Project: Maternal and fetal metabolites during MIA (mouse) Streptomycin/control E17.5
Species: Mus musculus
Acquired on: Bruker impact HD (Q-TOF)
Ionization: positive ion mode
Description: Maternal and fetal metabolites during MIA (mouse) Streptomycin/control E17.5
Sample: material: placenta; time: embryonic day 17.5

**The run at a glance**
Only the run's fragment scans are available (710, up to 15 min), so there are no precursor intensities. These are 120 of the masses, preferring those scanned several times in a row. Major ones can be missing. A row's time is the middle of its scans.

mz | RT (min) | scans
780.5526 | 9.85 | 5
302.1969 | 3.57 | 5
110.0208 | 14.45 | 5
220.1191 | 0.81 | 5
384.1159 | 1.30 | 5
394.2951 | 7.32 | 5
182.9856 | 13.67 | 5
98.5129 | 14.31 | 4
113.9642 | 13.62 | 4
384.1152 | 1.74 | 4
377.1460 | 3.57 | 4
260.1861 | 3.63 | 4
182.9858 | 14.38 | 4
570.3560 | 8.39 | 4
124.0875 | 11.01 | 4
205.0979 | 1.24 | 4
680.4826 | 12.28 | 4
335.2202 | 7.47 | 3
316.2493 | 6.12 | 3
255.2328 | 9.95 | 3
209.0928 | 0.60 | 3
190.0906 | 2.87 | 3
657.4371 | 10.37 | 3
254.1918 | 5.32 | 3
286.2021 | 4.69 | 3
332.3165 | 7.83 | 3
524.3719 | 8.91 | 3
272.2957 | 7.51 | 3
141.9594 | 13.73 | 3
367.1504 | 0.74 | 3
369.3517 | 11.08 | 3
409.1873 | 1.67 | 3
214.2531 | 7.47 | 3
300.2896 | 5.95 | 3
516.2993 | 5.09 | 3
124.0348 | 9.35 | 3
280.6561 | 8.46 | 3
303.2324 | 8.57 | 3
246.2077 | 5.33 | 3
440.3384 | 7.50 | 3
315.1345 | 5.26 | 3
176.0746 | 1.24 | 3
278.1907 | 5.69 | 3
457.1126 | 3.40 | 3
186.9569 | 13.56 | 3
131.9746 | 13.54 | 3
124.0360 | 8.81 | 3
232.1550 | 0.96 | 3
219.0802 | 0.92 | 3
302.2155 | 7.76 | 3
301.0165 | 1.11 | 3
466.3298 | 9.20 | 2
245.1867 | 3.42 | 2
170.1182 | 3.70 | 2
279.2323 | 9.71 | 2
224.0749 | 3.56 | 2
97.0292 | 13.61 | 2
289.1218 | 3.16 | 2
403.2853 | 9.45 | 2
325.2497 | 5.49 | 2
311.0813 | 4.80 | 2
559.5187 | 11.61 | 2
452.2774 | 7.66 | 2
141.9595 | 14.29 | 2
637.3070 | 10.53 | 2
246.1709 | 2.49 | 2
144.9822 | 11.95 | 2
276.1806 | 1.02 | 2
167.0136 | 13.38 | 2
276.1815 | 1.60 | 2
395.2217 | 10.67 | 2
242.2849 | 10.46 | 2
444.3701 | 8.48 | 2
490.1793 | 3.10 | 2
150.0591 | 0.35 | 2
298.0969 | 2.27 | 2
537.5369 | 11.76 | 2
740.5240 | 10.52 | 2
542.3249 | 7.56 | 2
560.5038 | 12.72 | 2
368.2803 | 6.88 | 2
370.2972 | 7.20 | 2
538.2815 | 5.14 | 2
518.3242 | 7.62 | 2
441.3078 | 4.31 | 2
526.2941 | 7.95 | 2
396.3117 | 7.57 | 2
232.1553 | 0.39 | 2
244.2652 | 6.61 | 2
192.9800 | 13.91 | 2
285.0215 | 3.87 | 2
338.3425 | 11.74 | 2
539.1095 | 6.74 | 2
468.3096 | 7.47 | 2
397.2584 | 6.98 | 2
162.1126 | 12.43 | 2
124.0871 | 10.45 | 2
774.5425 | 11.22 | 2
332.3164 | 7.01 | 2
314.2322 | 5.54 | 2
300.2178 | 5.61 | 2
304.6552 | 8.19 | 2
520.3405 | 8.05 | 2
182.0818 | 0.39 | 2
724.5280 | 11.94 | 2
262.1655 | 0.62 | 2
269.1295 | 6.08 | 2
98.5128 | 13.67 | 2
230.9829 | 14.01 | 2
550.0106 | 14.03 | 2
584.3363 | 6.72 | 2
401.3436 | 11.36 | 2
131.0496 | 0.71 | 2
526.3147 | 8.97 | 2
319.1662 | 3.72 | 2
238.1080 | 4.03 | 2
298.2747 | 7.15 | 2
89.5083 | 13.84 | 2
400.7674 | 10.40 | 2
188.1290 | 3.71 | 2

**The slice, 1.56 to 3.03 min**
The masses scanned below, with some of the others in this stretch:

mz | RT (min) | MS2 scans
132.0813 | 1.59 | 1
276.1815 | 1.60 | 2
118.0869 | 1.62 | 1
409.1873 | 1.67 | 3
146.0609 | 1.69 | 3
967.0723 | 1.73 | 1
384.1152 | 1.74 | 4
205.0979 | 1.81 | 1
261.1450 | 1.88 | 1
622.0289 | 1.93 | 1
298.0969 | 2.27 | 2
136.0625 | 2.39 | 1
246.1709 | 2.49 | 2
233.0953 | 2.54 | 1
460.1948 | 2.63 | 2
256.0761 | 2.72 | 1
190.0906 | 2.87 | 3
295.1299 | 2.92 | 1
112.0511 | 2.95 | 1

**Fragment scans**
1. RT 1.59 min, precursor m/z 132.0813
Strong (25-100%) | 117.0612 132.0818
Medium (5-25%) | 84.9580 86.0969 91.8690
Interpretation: Ion formula C9H10N+; adduct and structure open. A better scan would help confirm this.

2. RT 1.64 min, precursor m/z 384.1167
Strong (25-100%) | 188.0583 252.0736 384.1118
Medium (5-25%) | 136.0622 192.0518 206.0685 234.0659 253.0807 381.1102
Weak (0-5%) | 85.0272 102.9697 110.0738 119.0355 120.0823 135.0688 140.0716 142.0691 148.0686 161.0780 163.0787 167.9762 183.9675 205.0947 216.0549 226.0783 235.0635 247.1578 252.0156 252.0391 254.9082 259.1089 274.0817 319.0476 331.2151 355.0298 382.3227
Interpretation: Tentative: S-N6-succinyladenosine (C14H17N5O8, [M+H]+), O=C(O)CC(Nc1ncnc2c1ncn2C1OC(CO)C(O)C1O)C(=O)O, or a close isomer. (Nucleosides, nucleotides, and analogues > Purine nucleosides).
Peak assignments:
136.0622 C5H6N5+
188.0583 C8H6N5O+
206.0685 C8H8N5O2+
252.0736 C9H10N5O4+

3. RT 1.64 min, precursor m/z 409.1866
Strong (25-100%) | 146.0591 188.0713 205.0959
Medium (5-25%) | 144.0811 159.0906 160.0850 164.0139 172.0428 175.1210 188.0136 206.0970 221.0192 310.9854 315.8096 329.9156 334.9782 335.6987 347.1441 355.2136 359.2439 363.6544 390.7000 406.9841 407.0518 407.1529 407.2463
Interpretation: Ion formula probably C22H25N4O4+. A better scan would help confirm this.

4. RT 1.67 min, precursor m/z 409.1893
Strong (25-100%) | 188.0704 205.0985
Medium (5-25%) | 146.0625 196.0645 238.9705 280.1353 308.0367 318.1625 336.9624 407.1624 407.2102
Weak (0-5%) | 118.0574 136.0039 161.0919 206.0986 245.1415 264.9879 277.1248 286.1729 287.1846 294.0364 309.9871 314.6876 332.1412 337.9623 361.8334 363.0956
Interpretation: Ion formula probably C22H25N4O4+. A better scan would help confirm this. Confidence 0.87.
Peak assignments:
188.0704 C9H8N4O+•
205.0985 C11H13N2O2+
277.1248 C19H17O2+
280.1353 C18H18NO2+
318.1625 C20H20N3O+

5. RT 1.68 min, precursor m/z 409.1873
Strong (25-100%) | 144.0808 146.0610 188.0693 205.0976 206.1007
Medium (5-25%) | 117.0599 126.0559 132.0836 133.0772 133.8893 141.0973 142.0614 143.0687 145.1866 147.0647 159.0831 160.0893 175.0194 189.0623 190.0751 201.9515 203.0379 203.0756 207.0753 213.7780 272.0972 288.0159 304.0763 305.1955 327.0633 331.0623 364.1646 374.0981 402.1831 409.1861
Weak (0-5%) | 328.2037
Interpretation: Ion formula C22H25N4O4+; adduct and structure open. Confidence 0.96.
Peak assignments:
126.0559 C6H8NO2+
133.0772 C8H9N2+
142.0614 C5H8N3O2+
144.0808 C10H10N+
146.0610 C9H8NO+
188.0693 C9H8N4O+•
189.0623 C5H9N4O4+
205.0976 C11H13N2O2+
409.1861 C22H25N4O4+ (precursor)

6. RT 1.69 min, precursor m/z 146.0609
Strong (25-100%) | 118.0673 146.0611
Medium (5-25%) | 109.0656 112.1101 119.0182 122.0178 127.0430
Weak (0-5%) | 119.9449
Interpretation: Ion formula probably C9H8NO+. A better scan would help confirm this.

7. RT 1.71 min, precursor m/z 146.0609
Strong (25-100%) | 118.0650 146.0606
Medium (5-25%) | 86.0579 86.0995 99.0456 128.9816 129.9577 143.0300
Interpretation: Ion formula probably C9H8NO+. A better scan would help confirm this.

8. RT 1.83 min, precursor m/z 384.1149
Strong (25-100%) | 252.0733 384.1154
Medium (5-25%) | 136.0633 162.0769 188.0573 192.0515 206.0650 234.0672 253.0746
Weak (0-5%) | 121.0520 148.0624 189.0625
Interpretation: [M+H]+, C14H17N5O8, O=C(O)CC(Nc1ncnc2c1ncn2C1OC(CO)C(O)C1O)C(=O)O, S-N6-succinyladenosine [level 2]. Belongs to Nucleosides, nucleotides, and analogues > Purine nucleosides.
Peak assignments:
136.0633 C5H6N5+ protonated adenine
148.0624 C6H6N5+
162.0769 C6H12NO4+
188.0573 C8H6N5O+
192.0515 C6H10NO6+
384.1154 C14H18N5O8+ (precursor)

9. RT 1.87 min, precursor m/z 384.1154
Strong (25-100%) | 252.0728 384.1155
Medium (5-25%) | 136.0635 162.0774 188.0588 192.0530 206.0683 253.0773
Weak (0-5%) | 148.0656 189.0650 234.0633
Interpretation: C14H17N5O8, seen as [M+H]+. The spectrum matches S-N6-succinyladenosine, O=C(O)CC(Nc1ncnc2c1ncn2C1OC(CO)C(O)C1O)C(=O)O (MSI level 2).
Peak assignments:
188.0588 C10H8N2O2+•
192.0530 C7H6N5O2+
206.0683 C8H8N5O2+
234.0633 C9H8N5O3+
252.0728 C8H14NO8+
384.1155 C14H18N5O8+ (precursor)

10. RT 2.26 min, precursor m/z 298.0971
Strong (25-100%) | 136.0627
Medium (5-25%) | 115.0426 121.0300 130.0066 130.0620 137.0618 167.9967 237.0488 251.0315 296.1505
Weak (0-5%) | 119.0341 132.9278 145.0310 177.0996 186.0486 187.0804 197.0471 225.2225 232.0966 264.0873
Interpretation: Likely formula C11H15N5O3S ([M+H]+, ion C11H16N5O3S+). Confidence 0.81.
Ranked candidates for C11H15N5O3S [M+H]+:
5'-methylthioadenosine, CSCC1OC(n2cnc3c(N)ncnc32)C(O)C1O 0.23
CSC1C(O)C(CO)OC1n1cnc2c(N)ncnc21 0.05
other 0.72
Peak assignments:
121.0300 C7H5O2+
130.0066 C3H4N3OS+
130.0620 C4H8N3O2+
136.0627 C5H6N5+
177.0996 C5H13N4O3+

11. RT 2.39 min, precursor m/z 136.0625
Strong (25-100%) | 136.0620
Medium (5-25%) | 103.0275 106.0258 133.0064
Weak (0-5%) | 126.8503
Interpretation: Ion formula probably C5H6N5+. May be an in-source fragment.

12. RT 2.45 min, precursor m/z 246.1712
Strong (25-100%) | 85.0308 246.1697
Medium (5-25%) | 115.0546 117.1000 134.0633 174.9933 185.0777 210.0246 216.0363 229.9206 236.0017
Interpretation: Ion formula C12H24NO4+; adduct and structure open. A better scan would help confirm this.

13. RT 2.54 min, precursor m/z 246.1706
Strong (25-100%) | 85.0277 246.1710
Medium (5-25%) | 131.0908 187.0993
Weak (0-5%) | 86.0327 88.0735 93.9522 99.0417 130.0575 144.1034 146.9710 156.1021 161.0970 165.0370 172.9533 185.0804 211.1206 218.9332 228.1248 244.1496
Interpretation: Ion formula C12H24NO4+; adduct and structure open.

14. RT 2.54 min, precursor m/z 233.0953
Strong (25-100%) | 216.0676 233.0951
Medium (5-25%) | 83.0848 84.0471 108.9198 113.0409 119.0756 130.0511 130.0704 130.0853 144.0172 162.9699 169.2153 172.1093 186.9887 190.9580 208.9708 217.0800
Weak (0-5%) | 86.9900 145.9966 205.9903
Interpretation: Ion formula probably C9H17N2O3S+. A better scan would help confirm this.

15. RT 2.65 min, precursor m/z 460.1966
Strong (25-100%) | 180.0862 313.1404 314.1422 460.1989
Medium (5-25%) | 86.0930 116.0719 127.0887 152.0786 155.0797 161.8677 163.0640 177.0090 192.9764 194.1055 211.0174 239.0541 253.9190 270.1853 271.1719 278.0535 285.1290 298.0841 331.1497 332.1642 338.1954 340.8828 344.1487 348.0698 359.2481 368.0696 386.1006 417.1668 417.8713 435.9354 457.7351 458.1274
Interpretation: Tentatively 5-methyltetrahydrofolic acid, CN1c2c(nc(N)[nH]c2=O)NCC1CNc1ccc(C(=O)NC(CCC(=O)O)C(=O)O)cc1 (C20H25N7O6, [M+H]+). A better scan would help confirm this. Confidence 0.53.
Ranked candidates for C20H25N7O6 [M+H]+:
5-methyltetrahydrofolic acid, CN1c2c(nc(N)[nH]c2=O)NCC1CNc1ccc(C(=O)NC(CCC(=O)O)C(=O)O)cc1 0.53
other 0.47
Peak assignments:
116.0719 C5H10NO2+
194.1055 C8H12N5O+
239.0541 C7H7N6O4+
278.0535 C10H8N5O5+
298.0841 C15H12N3O4+
313.1404 C14H21N2O6+
331.1497 C12H21N5O6+•
332.1642 C18H18N7+
344.1487 C15H18N7O3+
348.0698 C12H10N7O6+
460.1989 C20H26N7O6+ (precursor)

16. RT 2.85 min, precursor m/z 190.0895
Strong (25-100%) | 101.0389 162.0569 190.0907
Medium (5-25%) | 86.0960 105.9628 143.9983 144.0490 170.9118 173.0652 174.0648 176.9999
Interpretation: Ion formula probably C8H16NO2S+. A better scan would help confirm this.

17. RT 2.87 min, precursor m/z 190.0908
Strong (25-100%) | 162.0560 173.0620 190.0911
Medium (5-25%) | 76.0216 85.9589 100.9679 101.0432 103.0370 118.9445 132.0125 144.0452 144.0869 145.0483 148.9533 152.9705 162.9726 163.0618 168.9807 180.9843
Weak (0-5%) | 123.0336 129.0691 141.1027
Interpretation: Ion formula probably C8H16NO2S+. A better scan would help confirm this.

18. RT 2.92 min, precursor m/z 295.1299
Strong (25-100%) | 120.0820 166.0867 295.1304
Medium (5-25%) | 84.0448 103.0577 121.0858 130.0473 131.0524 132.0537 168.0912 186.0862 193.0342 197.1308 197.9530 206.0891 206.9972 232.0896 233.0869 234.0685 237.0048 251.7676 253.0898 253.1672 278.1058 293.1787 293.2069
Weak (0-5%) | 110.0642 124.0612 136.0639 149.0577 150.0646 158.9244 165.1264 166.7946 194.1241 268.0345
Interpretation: Tentatively Glutamylphenylalanine, NC(CCC(=O)NC(Cc1ccccc1)C(=O)O)C(=O)O (C14H18N2O5, [M+H]+). Confidence 0.58. Likely class: Carboxylic acids and derivatives.
Ranked candidates for C14H18N2O5 [M+H]+:
Glutamylphenylalanine, NC(CCC(=O)NC(Cc1ccccc1)C(=O)O)C(=O)O 0.58
other 0.42
Peak assignments:
84.0448 C4H6NO+
120.0820 C8H10N+
124.0612 C3H10NO4+
166.0867 C9H12NO2+
295.1304 C14H19N2O5+ (precursor)

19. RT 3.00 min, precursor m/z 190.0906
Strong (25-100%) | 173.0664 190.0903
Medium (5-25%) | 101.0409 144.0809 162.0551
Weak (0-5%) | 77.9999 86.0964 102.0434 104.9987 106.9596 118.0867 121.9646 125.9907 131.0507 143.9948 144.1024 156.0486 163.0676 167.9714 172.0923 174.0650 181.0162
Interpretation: Ion formula probably C8H16NO2S+. A better scan would help confirm this.

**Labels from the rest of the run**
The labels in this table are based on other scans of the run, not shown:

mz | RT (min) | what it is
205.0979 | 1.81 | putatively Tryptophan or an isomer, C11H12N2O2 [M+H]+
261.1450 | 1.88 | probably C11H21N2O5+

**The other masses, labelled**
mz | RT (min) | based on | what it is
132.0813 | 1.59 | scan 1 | probably C9H10N+
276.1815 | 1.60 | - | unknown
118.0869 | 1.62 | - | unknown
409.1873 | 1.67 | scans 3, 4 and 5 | tentatively C22H25N4O4+
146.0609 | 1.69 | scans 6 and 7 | tentatively C9H8NO+
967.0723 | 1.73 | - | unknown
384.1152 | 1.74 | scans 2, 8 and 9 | putatively S-N6-succinyladenosine, C14H17N5O8 [M+H]+
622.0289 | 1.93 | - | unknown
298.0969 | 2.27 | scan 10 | probably C11H15N5O3S [M+H]+
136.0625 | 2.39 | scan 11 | tentatively C5H6N5+
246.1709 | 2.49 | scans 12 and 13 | probably C12H24NO4+
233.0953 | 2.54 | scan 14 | tentatively C9H17N2O3S+
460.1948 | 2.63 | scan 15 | tentatively 5-methyltetrahydrofolic acid, C20H25N7O6 [M+H]+
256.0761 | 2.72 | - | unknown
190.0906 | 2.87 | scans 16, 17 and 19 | tentatively C8H16NO2S+
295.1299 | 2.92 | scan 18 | tentatively Glutamylphenylalanine, C14H18N2O5 [M+H]+
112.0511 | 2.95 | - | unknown